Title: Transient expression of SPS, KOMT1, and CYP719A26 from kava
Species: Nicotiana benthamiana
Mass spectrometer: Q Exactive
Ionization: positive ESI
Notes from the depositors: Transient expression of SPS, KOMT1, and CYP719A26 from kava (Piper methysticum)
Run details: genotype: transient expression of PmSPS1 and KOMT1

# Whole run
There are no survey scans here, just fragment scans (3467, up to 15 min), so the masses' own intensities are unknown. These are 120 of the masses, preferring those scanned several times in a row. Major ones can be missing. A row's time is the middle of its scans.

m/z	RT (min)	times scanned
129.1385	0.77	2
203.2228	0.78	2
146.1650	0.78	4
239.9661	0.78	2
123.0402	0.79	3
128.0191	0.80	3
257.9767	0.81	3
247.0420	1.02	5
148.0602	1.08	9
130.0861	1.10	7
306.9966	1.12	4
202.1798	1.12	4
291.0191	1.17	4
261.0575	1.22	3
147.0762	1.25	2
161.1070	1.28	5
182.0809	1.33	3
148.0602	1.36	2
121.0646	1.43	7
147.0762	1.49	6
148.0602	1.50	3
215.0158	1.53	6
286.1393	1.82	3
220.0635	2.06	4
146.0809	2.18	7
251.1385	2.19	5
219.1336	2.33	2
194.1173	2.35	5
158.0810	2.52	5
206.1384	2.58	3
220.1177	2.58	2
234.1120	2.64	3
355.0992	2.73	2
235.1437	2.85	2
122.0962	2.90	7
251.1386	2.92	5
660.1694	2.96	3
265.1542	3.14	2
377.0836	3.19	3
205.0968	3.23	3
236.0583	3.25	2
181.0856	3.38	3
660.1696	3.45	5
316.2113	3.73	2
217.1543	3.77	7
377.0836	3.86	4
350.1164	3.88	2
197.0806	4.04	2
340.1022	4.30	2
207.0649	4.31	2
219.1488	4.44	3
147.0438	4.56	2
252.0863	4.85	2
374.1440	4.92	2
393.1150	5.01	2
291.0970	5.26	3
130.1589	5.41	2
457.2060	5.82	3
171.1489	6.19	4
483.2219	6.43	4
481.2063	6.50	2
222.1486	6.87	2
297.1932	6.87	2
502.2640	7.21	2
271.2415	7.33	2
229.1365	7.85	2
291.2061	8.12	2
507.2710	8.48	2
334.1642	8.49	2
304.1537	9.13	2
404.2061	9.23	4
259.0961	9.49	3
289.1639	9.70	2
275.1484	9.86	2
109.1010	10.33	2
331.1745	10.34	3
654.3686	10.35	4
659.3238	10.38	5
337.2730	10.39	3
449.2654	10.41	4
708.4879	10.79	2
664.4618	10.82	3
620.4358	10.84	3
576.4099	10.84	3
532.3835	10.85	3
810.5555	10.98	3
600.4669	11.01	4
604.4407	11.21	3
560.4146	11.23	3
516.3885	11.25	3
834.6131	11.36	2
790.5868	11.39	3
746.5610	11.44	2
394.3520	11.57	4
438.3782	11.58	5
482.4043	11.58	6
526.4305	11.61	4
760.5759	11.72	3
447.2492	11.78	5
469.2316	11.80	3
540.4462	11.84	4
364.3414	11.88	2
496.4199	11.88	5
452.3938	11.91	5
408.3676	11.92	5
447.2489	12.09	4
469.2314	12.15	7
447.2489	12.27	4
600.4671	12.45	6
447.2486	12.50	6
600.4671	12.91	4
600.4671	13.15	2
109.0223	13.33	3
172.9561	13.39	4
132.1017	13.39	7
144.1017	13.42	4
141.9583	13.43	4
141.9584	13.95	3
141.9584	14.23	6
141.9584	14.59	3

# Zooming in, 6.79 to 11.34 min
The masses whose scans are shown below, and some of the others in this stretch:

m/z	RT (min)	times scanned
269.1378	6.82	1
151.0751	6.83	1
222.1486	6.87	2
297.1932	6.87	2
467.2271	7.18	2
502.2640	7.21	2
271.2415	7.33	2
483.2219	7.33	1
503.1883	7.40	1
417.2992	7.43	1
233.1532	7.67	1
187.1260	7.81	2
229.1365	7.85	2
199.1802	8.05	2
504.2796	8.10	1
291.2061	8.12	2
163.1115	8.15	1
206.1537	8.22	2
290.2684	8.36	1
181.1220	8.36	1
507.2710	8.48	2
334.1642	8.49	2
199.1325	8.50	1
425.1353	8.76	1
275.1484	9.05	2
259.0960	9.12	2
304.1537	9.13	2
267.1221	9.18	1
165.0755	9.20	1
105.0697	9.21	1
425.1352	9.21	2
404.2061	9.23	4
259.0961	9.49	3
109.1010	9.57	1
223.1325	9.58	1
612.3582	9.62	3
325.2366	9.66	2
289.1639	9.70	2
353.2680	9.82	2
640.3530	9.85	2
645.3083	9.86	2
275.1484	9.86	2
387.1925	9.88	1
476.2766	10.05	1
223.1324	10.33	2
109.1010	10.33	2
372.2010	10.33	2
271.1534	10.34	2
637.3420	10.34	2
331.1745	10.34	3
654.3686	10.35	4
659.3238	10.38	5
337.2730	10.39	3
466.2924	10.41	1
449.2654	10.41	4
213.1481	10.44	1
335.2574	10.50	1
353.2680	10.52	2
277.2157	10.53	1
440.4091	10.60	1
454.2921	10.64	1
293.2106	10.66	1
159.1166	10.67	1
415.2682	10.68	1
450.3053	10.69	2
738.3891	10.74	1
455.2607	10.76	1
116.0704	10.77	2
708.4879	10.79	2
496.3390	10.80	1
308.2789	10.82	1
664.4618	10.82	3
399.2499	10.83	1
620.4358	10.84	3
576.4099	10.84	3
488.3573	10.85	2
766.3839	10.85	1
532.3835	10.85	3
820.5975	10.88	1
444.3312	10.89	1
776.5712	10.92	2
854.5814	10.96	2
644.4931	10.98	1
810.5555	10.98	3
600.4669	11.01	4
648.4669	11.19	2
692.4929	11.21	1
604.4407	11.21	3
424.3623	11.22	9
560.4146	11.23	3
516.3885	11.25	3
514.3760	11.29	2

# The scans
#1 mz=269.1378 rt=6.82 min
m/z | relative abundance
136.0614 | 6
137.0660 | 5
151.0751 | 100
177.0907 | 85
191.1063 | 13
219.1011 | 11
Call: Ion formula C14H21O5+; adduct and structure open. Confidence 0.99.
Peak assignments:
  151.0751 C9H11O2+
  177.0907 C11H13O2+
  191.1063 C12H15O2+
  219.1011 C13H15O3+

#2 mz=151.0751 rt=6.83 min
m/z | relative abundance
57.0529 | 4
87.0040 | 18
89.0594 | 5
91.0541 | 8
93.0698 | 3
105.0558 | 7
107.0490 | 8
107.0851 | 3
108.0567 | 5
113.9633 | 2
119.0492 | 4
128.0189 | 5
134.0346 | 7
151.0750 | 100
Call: Ion formula C9H11O2+; adduct and structure open.

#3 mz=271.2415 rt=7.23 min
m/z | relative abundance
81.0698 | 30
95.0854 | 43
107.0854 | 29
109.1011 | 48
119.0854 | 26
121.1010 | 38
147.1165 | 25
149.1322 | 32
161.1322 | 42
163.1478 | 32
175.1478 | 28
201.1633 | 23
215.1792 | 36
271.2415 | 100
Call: Ion formula C20H31+; adduct and structure open. Confidence 1.00.
Peak assignments:
  81.0698 C6H9+
  95.0854 C7H11+
  107.0854 C8H11+
  109.1011 C8H13+
  119.0854 C9H11+
  121.1010 C9H13+
  147.1165 C11H15+
  149.1322 C11H17+
  161.1322 C12H17+
  163.1478 C12H19+
  175.1478 C13H19+
  201.1633 C15H21+
  215.1792 C16H23+
  271.2415 C20H31+ (precursor)

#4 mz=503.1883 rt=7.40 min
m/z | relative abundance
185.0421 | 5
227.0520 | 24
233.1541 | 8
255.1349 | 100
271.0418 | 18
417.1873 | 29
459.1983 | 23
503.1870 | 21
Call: Ion C24H32NaO10+, likely [M+Na]+ of C24H32O10; structure open. Confidence 0.99.
Peak assignments:
  185.0421 C6H10NaO5+
  227.0520 C8H12NaO6+
  233.1541 C15H21O2+
  255.1349 C15H20NaO2+
  271.0418 C9H12NaO8+
  417.1873 C21H30NaO7+
  459.1983 C23H32NaO8+
  503.1870 C24H32NaO10+ (precursor)

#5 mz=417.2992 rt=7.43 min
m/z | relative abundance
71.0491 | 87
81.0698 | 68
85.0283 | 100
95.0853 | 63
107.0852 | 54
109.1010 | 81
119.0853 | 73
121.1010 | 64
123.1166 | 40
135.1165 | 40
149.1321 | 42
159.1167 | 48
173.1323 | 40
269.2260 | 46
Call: Ion formula C26H41O4+; adduct and structure open. Confidence 0.99.
Peak assignments:
  71.0491 C4H7O+
  81.0698 C6H9+
  85.0283 C4H5O2+
  95.0853 C7H11+
  107.0852 C8H11+
  109.1010 C8H13+
  119.0853 C9H11+
  121.1010 C9H13+
  123.1166 C9H15+
  135.1165 C10H15+
  149.1321 C11H17+
  159.1167 C12H15+
  173.1323 C13H17+
  269.2260 C20H29+

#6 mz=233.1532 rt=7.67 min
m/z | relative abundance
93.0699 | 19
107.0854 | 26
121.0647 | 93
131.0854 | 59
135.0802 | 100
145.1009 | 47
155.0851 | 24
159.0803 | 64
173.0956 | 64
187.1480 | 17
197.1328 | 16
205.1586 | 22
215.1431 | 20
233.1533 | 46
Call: Ion formula C15H21O2+; adduct and structure open. Confidence 1.00.
Peak assignments:
  93.0699 C7H9+
  107.0854 C8H11+
  121.0647 C8H9O+
  131.0854 C10H11+
  135.0802 C9H11O+
  145.1009 C11H13+
  155.0851 C12H11+
  159.0803 C11H11O+
  173.0956 C12H13O+
  187.1480 C14H19+
  197.1328 C15H17+
  205.1586 C14H21O+
  215.1431 C15H19O+
  233.1533 C15H21O2+ (precursor)

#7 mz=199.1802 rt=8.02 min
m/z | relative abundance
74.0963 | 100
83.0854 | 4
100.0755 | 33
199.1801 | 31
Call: Ion C11H23N2O+, likely [M+H]+ of C11H22N2O; structure open. Confidence 0.96.
Peak assignments:
  74.0963 C4H12N+
  83.0854 C6H11+
  100.0755 C5H10NO+
  199.1801 C11H23N2O+ (precursor)
Chance of each structure for C11H22N2O [M+H]+:
  3-cyclohexyl-1,1-diethylurea, CCN(CC)C(=O)NC1CCCCC1 (20%)
  not listed (80%)

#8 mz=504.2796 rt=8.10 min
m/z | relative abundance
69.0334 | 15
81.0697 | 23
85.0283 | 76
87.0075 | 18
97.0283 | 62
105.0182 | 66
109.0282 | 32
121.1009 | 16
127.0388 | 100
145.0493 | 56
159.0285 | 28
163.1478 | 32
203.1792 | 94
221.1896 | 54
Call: Ion C24H42NO10+, likely [M+NH4]+ of C24H38O10; structure open. Confidence 0.99.
Peak assignments:
  69.0334 C4H5O+
  81.0697 C6H9+
  85.0283 C4H5O2+
  87.0075 C3H3O3+
  97.0283 C5H5O2+
  105.0182 C3H5O4+
  109.0282 C6H5O2+
  121.1009 C9H13+
  127.0388 C6H7O3+
  145.0493 C6H9O4+
  159.0285 C6H7O5+
  163.1478 C12H19+
  203.1792 C15H23+
  221.1896 C15H25O+

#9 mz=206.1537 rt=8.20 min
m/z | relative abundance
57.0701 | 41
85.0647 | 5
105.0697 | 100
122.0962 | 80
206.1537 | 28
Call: Ion C13H20NO+, likely [M+H]+ of C13H19NO; structure open. Confidence 0.98.
Peak assignments:
  57.0701 C4H9+
  85.0647 C5H9O+
  105.0697 C8H9+
  122.0962 C8H12N+
  206.1537 C13H20NO+ (precursor)
Chance of each structure for C13H19NO [M+H]+:
  N-(2-phenylethyl)pentanamide, CCCCC(=O)NCCc1ccccc1 (19%)
  3-methyl-n-(2-phenylethyl)butanamide, CC(C)CC(=O)NCCc1ccccc1 (19%)
  2-Methylbutyric acid 2-phenylethylamide, CCC(C)C(=O)NCCc1ccccc1 (3%)
  not listed (59%)

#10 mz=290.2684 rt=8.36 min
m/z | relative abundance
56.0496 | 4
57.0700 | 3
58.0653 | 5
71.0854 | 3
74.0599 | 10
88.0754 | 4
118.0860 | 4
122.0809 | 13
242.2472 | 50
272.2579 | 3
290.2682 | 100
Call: Ion C16H36NO3+, likely [M+H]+ of C16H35NO3; structure open. Confidence 0.90.
Peak assignments:
  56.0496 C3H6N+
  57.0700 C4H9+
  58.0653 C3H8N+
  71.0854 C5H11+
  74.0599 C3H8NO+
  88.0754 C4H10NO+
  118.0860 C5H12NO2+
  122.0809 C4H12NO3+
  242.2472 C15H32NO+
  272.2579 C16H34NO2+
  290.2682 C16H36NO3+ (precursor)
Chance of each structure for C16H35NO3 [M+H]+:
  N,N-bis(2-hydroxyethyl)dodecan-1-amine oxide, CCCCCCCCCCCC[N+]([O-])(CCO)CCO (49%)
  not listed (51%)

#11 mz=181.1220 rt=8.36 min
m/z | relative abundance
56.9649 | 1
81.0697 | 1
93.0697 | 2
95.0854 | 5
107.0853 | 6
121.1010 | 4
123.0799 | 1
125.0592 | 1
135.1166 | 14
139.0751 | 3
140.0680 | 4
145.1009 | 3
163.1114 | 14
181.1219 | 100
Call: [M+H]+ of Dihydroactinidiolide (C11H16O2); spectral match. CC1(C)CCCC2(C)OC(=O)C=C12.
Peak assignments:
  81.0697 C6H9+
  93.0697 C7H9+
  95.0854 C7H11+
  107.0853 C8H11+
  121.1010 C9H13+
  123.0799 C8H11O+
  125.0592 C7H9O2+
  135.1166 C10H15+
  139.0751 C8H11O2+
  145.1009 C11H13+
  163.1114 C11H15O+
  181.1219 C11H17O2+ (precursor)

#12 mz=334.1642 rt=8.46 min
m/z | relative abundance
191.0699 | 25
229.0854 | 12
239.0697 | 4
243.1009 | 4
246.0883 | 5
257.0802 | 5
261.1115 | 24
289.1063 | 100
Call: Ion formula C18H24NO5+; adduct and structure open. Confidence 0.99.
Peak assignments:
  191.0699 C11H11O3+
  229.0854 C14H13O3+
  239.0697 C15H11O3+
  243.1009 C15H15O3+
  257.0802 C15H13O4+
  261.1115 C15H17O4+
  289.1063 C16H17O5+

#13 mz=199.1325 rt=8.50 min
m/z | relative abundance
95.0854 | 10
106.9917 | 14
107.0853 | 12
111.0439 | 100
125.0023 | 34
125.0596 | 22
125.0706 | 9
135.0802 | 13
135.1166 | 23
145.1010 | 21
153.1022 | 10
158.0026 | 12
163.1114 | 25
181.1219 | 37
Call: Ion C11H19O3+, likely [M+H]+ of C11H18O3; structure open. Confidence 0.95.
Peak assignments:
  95.0854 C7H11+
  107.0853 C8H11+
  111.0439 C6H7O2+
  125.0596 C7H9O2+
  135.0802 C9H11O+
  135.1166 C10H15+
  145.1010 C11H13+
  163.1114 C11H15O+
  181.1219 C11H17O2+

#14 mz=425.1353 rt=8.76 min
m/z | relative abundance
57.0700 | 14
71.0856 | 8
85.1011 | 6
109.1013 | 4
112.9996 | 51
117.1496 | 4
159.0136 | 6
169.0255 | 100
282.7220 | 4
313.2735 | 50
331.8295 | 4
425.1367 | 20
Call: Ion C22H26KO6+, likely [M+K]+ of C22H26O6; structure open. This ion alone may not settle the call. Confidence 0.91.
Peak assignments:
  57.0700 C4H9+
  71.0856 C5H11+
  85.1011 C6H13+
  109.1013 C8H13+
  112.9996 C3H6KO2+
  169.0255 C6H10KO3+
  425.1367 C22H26KO6+ (precursor)

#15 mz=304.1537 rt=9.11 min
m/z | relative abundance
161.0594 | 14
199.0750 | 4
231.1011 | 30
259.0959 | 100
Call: Ion formula C17H22NO4+; adduct and structure open. Confidence 0.99.
Peak assignments:
  161.0594 C10H9O2+
  199.0750 C13H11O2+
  231.1011 C14H15O3+
  259.0959 C15H15O4+

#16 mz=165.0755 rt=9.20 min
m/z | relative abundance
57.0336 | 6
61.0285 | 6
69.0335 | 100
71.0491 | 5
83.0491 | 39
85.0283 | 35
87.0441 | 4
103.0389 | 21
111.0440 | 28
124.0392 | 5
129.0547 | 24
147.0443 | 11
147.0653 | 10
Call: Ion formula C6H13O5+; adduct and structure open. Confidence 1.00.
Peak assignments:
  57.0336 C3H5O+
  61.0285 C2H5O2+
  69.0335 C4H5O+
  71.0491 C4H7O+
  83.0491 C5H7O+
  85.0283 C4H5O2+
  87.0441 C4H7O2+
  103.0389 C4H7O3+
  111.0440 C6H7O2+
  129.0547 C6H9O3+
  147.0653 C6H11O4+

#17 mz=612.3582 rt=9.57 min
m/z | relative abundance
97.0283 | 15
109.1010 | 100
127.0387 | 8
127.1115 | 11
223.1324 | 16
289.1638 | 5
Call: Ion C28H54NO13+, likely [M+NH4]+ of C28H50O13; structure open. Confidence 0.99. Class: Saccharolipids.
Peak assignments:
  97.0283 C5H5O2+
  109.1010 C8H13+
  127.0387 C6H7O3+
  127.1115 C8H15O+
  223.1324 C13H19O3+
  289.1638 C14H25O6+
Chance of each structure for C28H50O13 [M+NH4]+:
  CCCCCCCC(=O)OCC1OC(OC2(COC(=O)CCCCCCC)OC(CO)C(O)C2O)C(O)C(O)C1O (7%)
  CCCCCCCC(=O)OCC1OC(OC2(CO)OC(COC(=O)CCCCCCC)C(O)C2O)C(O)C(O)C1O (7%)
  CC(C)CCCCC(=O)OCC1OC(OC2(COC(=O)CCCCC(C)C)OC(CO)C(O)C2O)C(O)C(O)C1O (in silico) (5%)
  CCCCCCCC(=O)OCC1OC(OC2(CO)OC(CO)C(O)C2OC(=O)CCCCCCC)C(O)C(O)C1O (5%)
  CC(C)CCCCC(=O)OCC1OC(OC2(CO)OC(COC(=O)CCCCC(C)C)C(O)C2O)C(O)C(O)C1O (in silico) (4%)
  not listed (72%)

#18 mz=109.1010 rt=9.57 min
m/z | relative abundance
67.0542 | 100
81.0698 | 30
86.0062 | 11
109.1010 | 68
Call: Ion formula C8H13+; adduct and structure open. Confidence 1.00.
Peak assignments:
  67.0542 C5H7+
  81.0698 C6H9+
  109.1010 C8H13+ (precursor)

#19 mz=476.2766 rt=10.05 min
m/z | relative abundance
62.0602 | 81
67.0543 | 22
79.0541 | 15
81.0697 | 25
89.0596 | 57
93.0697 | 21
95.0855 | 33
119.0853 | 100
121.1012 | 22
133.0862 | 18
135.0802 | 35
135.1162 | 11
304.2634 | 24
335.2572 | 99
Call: Lipid: LPE 18:3 (C23H42NO7P, [M+H]+).
Peak assignments:
  62.0602 C2H8NO+
  67.0543 C5H7+
  79.0541 C6H7+
  81.0697 C6H9+
  89.0596 C4H9O2+
  93.0697 C7H9+
  95.0855 C7H11+
  119.0853 C9H11+
  121.1012 C9H13+
  133.0862 C6H13O3+
  135.0802 C9H11O+
  135.1162 C10H15+
  304.2634 C20H34NO+
  335.2572 C21H35O3+

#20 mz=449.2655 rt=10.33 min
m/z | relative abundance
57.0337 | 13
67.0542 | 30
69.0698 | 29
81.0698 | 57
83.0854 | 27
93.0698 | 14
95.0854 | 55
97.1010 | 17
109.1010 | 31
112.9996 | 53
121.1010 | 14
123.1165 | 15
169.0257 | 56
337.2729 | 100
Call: Tentatively CCCCCC=CCC=CCCCCCCCC(=O)OCC(O)COP(=O)(O)OC or a related isomer (C22H41O7P, [M+H]+). Confidence 0.52. Class: Glycerophospholipids.
Peak assignments:
  57.0337 C3H5O+
  67.0542 C5H7+
  69.0698 C5H9+
  81.0698 C6H9+
  83.0854 C6H11+
  93.0698 C7H9+
  95.0854 C7H11+
  97.1010 C7H13+
  109.1010 C8H13+
  112.9996 CH6O4P+
  121.1010 C9H13+
  123.1165 C9H15+
  169.0257 C4H10O5P+
  337.2729 C21H37O3+
Chance of each structure for C22H41O7P [M+H]+:
  CCCCCC=CCC=CCCCCCCCC(=O)OCC(O)COP(=O)(O)OC (44%)
  CCCCCC=CCC=CCCCCCCCC(=O)OC(CO)COP(=O)(O)OC (in silico) (5%)
  not listed (51%)

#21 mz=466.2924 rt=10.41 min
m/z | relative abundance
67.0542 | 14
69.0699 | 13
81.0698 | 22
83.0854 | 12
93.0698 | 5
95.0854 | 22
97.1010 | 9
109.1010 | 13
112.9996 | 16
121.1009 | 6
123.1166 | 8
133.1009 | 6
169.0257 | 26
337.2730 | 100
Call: Elutes with scan 20, and the two masses fit one molecule, C22H41O7P, as [M+H]+ there and [M+NH4]+ here. Tentatively CCCCCC=CCC=CCCCCCCCC(=O)OCC(O)COP(=O)(O)OC or a related isomer (C22H41O7P, [M+NH4]+). Confidence 0.51.
Peak assignments:
  67.0542 C5H7+
  69.0699 C5H9+
  81.0698 C6H9+
  83.0854 C6H11+
  93.0698 C7H9+
  95.0854 C7H11+
  97.1010 C7H13+
  109.1010 C8H13+
  112.9996 CH6O4P+
  121.1009 C9H13+
  123.1166 C9H15+
  133.1009 C10H13+
  169.0257 C4H10O5P+
  337.2730 C21H37O3+

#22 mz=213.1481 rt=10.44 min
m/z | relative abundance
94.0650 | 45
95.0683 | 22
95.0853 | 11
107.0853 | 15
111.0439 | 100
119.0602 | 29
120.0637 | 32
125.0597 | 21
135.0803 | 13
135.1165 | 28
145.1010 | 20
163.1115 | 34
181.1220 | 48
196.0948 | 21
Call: Ion C12H21O3+, likely [M+H]+ of C12H20O3; structure open. Confidence 0.93.
Peak assignments:
  95.0853 C7H11+
  107.0853 C8H11+
  111.0439 C6H7O2+
  125.0597 C7H9O2+
  135.0803 C9H11O+
  135.1165 C10H15+
  145.1010 C11H13+
  163.1115 C11H15O+
  181.1220 C11H17O2+
Chance of each structure for C12H20O3 [M+H]+:
  3-hexylidene-4-methoxy-5-methyloxolan-2-one, CCCCCC=C1C(=O)OC(C)C1OC (6%)
  3-hexan-2-yl-4-(methoxymethyl)-2H-furan-5-one, CCCCC(C)C1=C(COC)C(=O)OC1 (4%)
  5-methoxy-3,4-dimethyl-5-pentylfuran-2-one, CCCCCC1(OC)OC(=O)C(C)=C1C (4%)
  not listed (86%)

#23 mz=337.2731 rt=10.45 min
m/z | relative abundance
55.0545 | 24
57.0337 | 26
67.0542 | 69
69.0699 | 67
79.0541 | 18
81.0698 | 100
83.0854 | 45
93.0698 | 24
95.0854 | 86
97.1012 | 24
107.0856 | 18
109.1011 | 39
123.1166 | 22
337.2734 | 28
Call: Ion formula C21H37O3+; adduct and structure open. Confidence 1.00.
Peak assignments:
  55.0545 C4H7+
  57.0337 C3H5O+
  67.0542 C5H7+
  69.0699 C5H9+
  79.0541 C6H7+
  81.0698 C6H9+
  83.0854 C6H11+
  93.0698 C7H9+
  95.0854 C7H11+
  97.1012 C7H13+
  107.0856 C8H11+
  109.1011 C8H13+
  123.1166 C9H15+
  337.2734 C21H37O3+ (precursor)

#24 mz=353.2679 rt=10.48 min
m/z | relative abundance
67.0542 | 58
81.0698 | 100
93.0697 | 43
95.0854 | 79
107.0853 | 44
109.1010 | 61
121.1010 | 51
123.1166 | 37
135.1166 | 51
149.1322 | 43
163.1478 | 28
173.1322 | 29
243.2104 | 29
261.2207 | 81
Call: Lipid MG 18:3 (C21H36O4, [M+H]+); chains and positions are not fixed. Confidence 0.93.
Peak assignments:
  67.0542 C5H7+
  81.0698 C6H9+
  93.0697 C7H9+
  95.0854 C7H11+
  107.0853 C8H11+
  109.1010 C8H13+
  121.1010 C9H13+
  123.1166 C9H15+
  135.1166 C10H15+
  149.1322 C11H17+
  163.1478 C12H19+
  173.1322 C13H17+
  243.2104 C18H27+
  261.2207 C18H29O+

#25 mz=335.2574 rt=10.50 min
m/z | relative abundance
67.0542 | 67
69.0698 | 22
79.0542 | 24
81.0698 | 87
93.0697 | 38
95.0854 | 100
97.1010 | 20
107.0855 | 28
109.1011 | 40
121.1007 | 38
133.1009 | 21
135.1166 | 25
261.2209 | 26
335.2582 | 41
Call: Appears at about the same time as scan 24, and the two masses fit one molecule, C21H36O4, as [M+H]+ there and [M+H-H2O]+ here. The ion is then C21H35O3+.
Peak assignments:
  67.0542 C5H7+
  69.0698 C5H9+
  79.0542 C6H7+
  81.0698 C6H9+
  93.0697 C7H9+
  95.0854 C7H11+
  97.1010 C7H13+
  107.0855 C8H11+
  109.1011 C8H13+
  121.1007 C9H13+
  133.1009 C10H13+
  135.1166 C10H15+
  261.2209 C18H29O+
  335.2582 C21H35O3+ (precursor)

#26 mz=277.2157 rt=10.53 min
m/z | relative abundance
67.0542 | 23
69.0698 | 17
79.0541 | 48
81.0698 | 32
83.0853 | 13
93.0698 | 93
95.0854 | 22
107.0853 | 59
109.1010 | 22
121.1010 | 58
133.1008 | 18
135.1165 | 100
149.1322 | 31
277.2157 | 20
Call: Ion formula C18H29O2+; adduct and structure open. Confidence 1.00.
Peak assignments:
  67.0542 C5H7+
  69.0698 C5H9+
  79.0541 C6H7+
  81.0698 C6H9+
  83.0853 C6H11+
  93.0698 C7H9+
  95.0854 C7H11+
  107.0853 C8H11+
  109.1010 C8H13+
  121.1010 C9H13+
  133.1008 C10H13+
  135.1165 C10H15+
  149.1322 C11H17+
  277.2157 C18H29O2+ (precursor)

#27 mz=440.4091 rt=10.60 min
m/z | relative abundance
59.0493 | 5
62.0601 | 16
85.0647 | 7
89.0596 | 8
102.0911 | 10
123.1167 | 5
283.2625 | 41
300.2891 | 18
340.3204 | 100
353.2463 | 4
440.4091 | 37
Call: Ion C27H54NO3+, likely [M+H]+ of C27H53NO3; structure open. Confidence 0.97.
Peak assignments:
  59.0493 C3H7O+
  62.0601 C2H8NO+
  85.0647 C5H9O+
  102.0911 C5H12NO+
  123.1167 C9H15+
  283.2625 C18H35O2+
  300.2891 C18H38NO2+
  340.3204 C21H42NO2+
  440.4091 C27H54NO3+ (precursor)
Chance of each structure for C27H53NO3 [M+H]+:
  CCCCCCCCCCCCCCCC(=O)OCCN1C(C)(C)CC(O)CC1(C)C (in silico) (20%)
  not listed (80%)

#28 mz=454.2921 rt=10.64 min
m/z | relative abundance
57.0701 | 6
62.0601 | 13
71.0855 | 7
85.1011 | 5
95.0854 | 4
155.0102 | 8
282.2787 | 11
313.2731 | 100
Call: Fragments are those of a lysophosphatidylethanolamine. Mass fits LPE 16:0, C21H44NO7P, as [M+H]+.
Peak assignments:
  57.0701 C4H9+
  62.0601 C2H8NO+
  71.0855 C5H11+
  85.1011 C6H13+
  95.0854 C7H11+
  155.0102 C3H8O5P+
  282.2787 C18H36NO+
  313.2731 C19H37O3+

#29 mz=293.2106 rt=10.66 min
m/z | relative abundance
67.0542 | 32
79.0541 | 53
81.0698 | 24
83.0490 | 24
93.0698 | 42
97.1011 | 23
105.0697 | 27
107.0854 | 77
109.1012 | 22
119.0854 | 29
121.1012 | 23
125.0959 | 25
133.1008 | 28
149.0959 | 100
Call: Ion formula C18H29O3+; adduct and structure open. Possibly formed in the source. Confidence 1.00.
Peak assignments:
  67.0542 C5H7+
  79.0541 C6H7+
  81.0698 C6H9+
  83.0490 C5H7O+
  93.0698 C7H9+
  97.1011 C7H13+
  105.0697 C8H9+
  107.0854 C8H11+
  109.1012 C8H13+
  119.0854 C9H11+
  121.1012 C9H13+
  125.0959 C8H13O+
  133.1008 C10H13+
  149.0959 C10H13O+

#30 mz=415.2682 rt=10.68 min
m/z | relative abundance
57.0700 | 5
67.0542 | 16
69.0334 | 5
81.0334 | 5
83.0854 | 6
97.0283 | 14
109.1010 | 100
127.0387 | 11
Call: Ion formula C22H39O7+; adduct and structure open. Confidence 0.95.
Peak assignments:
  57.0700 C4H9+
  67.0542 C5H7+
  69.0334 C4H5O+
  81.0334 C5H5O+
  83.0854 C6H11+
  97.0283 C5H5O2+
  109.1010 C8H13+
  127.0387 C6H7O3+

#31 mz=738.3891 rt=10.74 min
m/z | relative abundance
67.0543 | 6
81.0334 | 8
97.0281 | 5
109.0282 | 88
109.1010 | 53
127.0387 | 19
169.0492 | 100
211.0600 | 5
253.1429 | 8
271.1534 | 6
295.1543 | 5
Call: Ion C34H60NO16+, likely [M+NH4]+ of C34H56O16; structure open. Confidence 0.99. Class: Saccharolipids.
Peak assignments:
  67.0543 C5H7+
  81.0334 C5H5O+
  97.0281 C5H5O2+
  109.0282 C6H5O2+
  109.1010 C8H13+
  127.0387 C6H7O3+
  169.0492 C8H9O4+
  211.0600 C10H11O5+
  253.1429 C14H21O4+
  271.1534 C14H23O5+
  295.1543 C16H23O5+

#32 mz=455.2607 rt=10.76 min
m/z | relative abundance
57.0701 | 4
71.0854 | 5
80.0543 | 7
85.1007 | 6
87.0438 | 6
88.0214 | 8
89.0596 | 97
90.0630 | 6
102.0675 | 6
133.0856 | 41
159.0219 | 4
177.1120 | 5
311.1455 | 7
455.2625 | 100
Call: Ion C22H40NaO8+, likely [M+Na]+ of C22H40O8; structure open. This ion alone may not settle the call. Confidence 0.91.
Peak assignments:
  57.0701 C4H9+
  71.0854 C5H11+
  85.1007 C6H13+
  87.0438 C4H7O2+
  89.0596 C4H9O2+
  133.0856 C6H13O3+
  177.1120 C8H17O4+
  311.1455 C14H24NaO6+
  455.2625 C22H40NaO8+ (precursor)

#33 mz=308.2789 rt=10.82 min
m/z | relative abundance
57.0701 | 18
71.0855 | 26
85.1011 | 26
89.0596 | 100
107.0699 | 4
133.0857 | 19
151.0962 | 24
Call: Ion C16H38NO4+, likely [M+NH4]+ of C16H34O4; structure open. Confidence 0.96.
Peak assignments:
  57.0701 C4H9+
  71.0855 C5H11+
  85.1011 C6H13+
  107.0699 C4H11O3+
  151.0962 C6H15O4+
Chance of each structure for C16H34O4 [M+NH4]+:
  2-[2-(2-decoxyethoxy)ethoxy]ethanol, CCCCCCCCCCOCCOCCOCCO (49%)
  2-[2-[2-(8-methylnonoxy)ethoxy]ethoxy]ethanol, CC(C)CCCCCCCOCCOCCOCCO (14%)
  2-[2-[2-(3-methylnonoxy)ethoxy]ethoxy]ethanol, CCCCCCC(C)CCOCCOCCOCCO (6%)
  2-[2-[2-(7-methylnonoxy)ethoxy]ethoxy]ethanol, CCC(C)CCCCCCOCCOCCOCCO (4%)
  not listed (27%)

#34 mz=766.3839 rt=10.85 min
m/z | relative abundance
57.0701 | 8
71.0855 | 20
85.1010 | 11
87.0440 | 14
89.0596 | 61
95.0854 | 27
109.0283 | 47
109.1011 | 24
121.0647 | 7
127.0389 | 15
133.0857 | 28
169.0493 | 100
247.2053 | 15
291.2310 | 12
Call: Ion C35H60NO17+, likely [M+NH4]+ of C35H56O17; structure open. Confidence 0.93.
Peak assignments:
  57.0701 C4H9+
  71.0855 C5H11+
  85.1010 C6H13+
  87.0440 C4H7O2+
  89.0596 C4H9O2+
  95.0854 C7H11+
  109.0283 C6H5O2+
  109.1011 C8H13+
  121.0647 C8H9O+
  127.0389 C6H7O3+
  133.0857 C6H13O3+
  169.0493 C8H9O4+
  247.2053 C17H27O+
  291.2310 C19H31O2+

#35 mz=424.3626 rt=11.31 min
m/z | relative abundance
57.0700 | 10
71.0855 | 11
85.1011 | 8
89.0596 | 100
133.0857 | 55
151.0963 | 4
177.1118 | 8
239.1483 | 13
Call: [M+NH4]+ of C22H46O6; probably Laureth-5, CCCCCCCCCCCCOCCOCCOCCOCCOCCO or a near isomer. Confidence 0.76.
Peak assignments:
  57.0700 C4H9+
  71.0855 C5H11+
  85.1011 C6H13+
  151.0963 C6H15O4+
  239.1483 C10H23O6+
Chance of each structure for C22H46O6 [M+NH4]+:
  Laureth-5, CCCCCCCCCCCCOCCOCCOCCOCCOCCO (48%)
  CCCCCCCCCCC(C)OCCOCCOCCOCCOCCO (17%)
  CCCCCCCCCC(CC)OCCOCCOCCOCCOCCO (9%)
  CCCCCCCC(CCCC)OCCOCCOCCOCCOCCO (4%)
  not listed (22%)

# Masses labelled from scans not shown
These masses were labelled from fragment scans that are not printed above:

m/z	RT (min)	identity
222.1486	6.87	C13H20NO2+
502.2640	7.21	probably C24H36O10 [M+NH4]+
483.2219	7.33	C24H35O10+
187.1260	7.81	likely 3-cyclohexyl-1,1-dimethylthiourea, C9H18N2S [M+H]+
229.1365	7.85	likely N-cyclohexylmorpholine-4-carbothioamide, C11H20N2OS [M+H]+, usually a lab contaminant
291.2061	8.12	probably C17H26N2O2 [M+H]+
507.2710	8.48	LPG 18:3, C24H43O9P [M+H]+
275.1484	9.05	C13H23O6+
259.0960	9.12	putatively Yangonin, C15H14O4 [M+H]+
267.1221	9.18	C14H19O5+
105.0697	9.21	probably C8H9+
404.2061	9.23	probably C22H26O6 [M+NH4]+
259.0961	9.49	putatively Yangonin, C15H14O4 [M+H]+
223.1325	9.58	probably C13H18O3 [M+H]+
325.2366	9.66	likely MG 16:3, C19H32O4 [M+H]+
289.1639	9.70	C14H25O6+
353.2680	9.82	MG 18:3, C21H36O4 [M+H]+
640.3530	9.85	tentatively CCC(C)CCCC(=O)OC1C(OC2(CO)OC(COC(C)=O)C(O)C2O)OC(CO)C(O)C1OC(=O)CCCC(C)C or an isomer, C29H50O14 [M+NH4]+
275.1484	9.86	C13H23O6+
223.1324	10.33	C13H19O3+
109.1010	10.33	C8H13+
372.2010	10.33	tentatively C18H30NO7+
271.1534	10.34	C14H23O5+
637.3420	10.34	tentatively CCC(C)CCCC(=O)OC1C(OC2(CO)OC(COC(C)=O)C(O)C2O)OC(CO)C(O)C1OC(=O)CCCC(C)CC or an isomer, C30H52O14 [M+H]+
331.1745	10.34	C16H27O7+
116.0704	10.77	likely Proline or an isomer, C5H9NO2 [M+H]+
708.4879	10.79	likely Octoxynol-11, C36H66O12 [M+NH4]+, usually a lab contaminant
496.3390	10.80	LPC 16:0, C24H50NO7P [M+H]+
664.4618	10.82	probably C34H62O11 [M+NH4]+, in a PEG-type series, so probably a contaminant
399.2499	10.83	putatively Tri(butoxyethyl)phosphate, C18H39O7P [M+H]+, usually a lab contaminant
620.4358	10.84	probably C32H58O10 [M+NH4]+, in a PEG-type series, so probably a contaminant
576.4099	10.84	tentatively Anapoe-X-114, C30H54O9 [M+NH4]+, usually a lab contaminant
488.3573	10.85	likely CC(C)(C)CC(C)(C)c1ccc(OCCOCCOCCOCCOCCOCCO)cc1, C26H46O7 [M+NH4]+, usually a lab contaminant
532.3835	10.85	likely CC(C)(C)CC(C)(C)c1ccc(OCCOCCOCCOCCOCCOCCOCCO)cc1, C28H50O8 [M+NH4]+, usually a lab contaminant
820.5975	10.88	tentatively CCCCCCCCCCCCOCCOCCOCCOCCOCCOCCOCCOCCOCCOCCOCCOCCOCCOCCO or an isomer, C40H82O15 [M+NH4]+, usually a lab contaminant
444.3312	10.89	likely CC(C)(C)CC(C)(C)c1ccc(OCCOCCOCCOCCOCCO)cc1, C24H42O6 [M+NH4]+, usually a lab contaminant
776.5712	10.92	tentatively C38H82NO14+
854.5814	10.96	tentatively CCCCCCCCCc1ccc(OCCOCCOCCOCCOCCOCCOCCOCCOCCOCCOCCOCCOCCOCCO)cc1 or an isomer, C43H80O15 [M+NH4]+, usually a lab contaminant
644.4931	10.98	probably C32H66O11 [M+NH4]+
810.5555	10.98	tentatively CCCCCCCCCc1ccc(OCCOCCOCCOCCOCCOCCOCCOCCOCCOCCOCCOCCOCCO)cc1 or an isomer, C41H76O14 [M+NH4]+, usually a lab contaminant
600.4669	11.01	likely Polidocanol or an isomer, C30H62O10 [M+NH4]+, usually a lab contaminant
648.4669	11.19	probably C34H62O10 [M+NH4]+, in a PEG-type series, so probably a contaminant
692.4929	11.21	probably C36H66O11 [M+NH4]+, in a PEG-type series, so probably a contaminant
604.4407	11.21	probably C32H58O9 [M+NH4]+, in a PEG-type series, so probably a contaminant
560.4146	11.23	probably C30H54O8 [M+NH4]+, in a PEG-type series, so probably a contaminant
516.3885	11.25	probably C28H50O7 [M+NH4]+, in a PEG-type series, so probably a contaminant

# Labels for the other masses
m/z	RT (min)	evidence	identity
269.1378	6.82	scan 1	C14H21O5+
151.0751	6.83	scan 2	probably C9H11O2+
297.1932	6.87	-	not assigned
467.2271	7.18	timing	probably [M+H-H2O]+ of the molecule that gives 502.2640 (C24H36O10)
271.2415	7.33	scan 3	C20H31+
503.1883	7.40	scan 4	probably C24H32O10 [M+Na]+
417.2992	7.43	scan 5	C26H41O4+
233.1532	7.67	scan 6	C15H21O2+
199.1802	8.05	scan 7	probably C11H22N2O [M+H]+
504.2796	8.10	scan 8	probably C24H38O10 [M+NH4]+
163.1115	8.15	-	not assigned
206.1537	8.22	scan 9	probably C13H19NO [M+H]+
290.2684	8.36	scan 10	probably C16H35NO3 [M+H]+
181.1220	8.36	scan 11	putatively Dihydroactinidiolide, C11H16O2 [M+H]+
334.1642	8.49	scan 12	C18H24NO5+
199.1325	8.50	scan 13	probably C11H18O3 [M+H]+
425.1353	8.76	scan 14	probably C22H26O6 [M+K]+
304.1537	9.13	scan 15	C17H22NO4+
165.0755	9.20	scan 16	C6H13O5+
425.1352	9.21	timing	probably [M+K]+ of the molecule that gives 404.2061 (C22H26O6)
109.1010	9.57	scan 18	C8H13+
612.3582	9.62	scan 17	probably C28H50O13 [M+NH4]+
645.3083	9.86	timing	probably [M+Na]+ of the molecule that gives 640.3530 (C29H50O14)
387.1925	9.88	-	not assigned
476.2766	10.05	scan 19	LPE 18:3, C23H42NO7P [M+H]+
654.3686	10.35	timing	probably [M+NH4]+ of the molecule that gives 637.3420 (C30H52O14)
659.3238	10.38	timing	probably [M+Na]+ of the molecule that gives 637.3420 (C30H52O14)
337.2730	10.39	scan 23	C21H37O3+
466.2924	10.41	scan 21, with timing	probably [M+NH4]+ of the molecule that gives 449.2654 (tentatively CCCCCC=CCC=CCCCCCCCC(=O)OCC(O)COP(=O)(O)OC or an isomer)
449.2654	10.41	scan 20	tentatively CCCCCC=CCC=CCCCCCCCC(=O)OCC(O)COP(=O)(O)OC or an isomer, C22H41O7P [M+H]+
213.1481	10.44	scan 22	probably C12H20O3 [M+H]+
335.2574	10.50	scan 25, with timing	probably [M+H-H2O]+ of the molecule that gives 353.2680 (MG 18:3)
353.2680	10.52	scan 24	MG 18:3, C21H36O4 [M+H]+
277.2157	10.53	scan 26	C18H29O2+
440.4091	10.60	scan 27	probably C27H53NO3 [M+H]+
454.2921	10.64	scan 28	LPE 16:0, C21H44NO7P [M+H]+
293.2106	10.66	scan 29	C18H29O3+
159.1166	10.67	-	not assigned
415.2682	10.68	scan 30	C22H39O7+
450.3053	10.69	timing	probably [M+NH4]+ of the molecule that gives 455.2607 (C22H40O8)
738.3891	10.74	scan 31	probably C34H56O16 [M+NH4]+
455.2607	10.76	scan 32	probably C22H40O8 [M+Na]+
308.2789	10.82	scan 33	probably C16H34O4 [M+NH4]+, in a PEG-type series, so probably a contaminant
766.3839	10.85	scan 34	probably C35H56O17 [M+NH4]+
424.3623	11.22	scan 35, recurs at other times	likely Laureth-5 or an isomer, C22H46O6 [M+NH4]+, usually a lab contaminant (perhaps background, or a peak's tail)
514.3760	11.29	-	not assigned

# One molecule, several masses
- At 7.21 min, 2 masses probably come from one molecule, C24H36O10: 502.2640 [M+NH4]+ and 467.2271 [M+H-H2O]+.
- At 9.23 min, 2 masses probably come from one molecule, C22H26O6: 404.2061 [M+NH4]+ and 425.1352 [M+K]+.
- At 9.85 min, 2 masses probably come from one molecule, tentatively CCC(C)CCCC(=O)OC1C(OC2(CO)OC(COC(C)=O)C(O)C2O)OC(CO)C(O)C1OC(=O)CCCC(C)C or an isomer (C29H50O14): 640.3530 [M+NH4]+ and 645.3083 [M+Na]+.
- At 10.34 min, 3 masses probably come from one molecule, tentatively CCC(C)CCCC(=O)OC1C(OC2(CO)OC(COC(C)=O)C(O)C2O)OC(CO)C(O)C1OC(=O)CCCC(C)CC or an isomer (C30H52O14): 637.3420 [M+H]+, 659.3238 [M+Na]+ and 654.3686 [M+NH4]+.
- At 10.41 min, 2 masses probably come from one molecule, tentatively CCCCCC=CCC=CCCCCCCCC(=O)OCC(O)COP(=O)(O)OC or an isomer (C22H41O7P): 449.2654 [M+H]+ and 466.2924 [M+NH4]+.
- At 10.52 min, 2 masses probably come from one molecule, MG 18:3 (C21H36O4): 353.2680 [M+H]+ and 335.2574 [M+H-H2O]+.
- At 10.76 min, 2 masses probably come from one molecule, C22H40O8: 455.2607 [M+Na]+ and 450.3053 [M+NH4]+.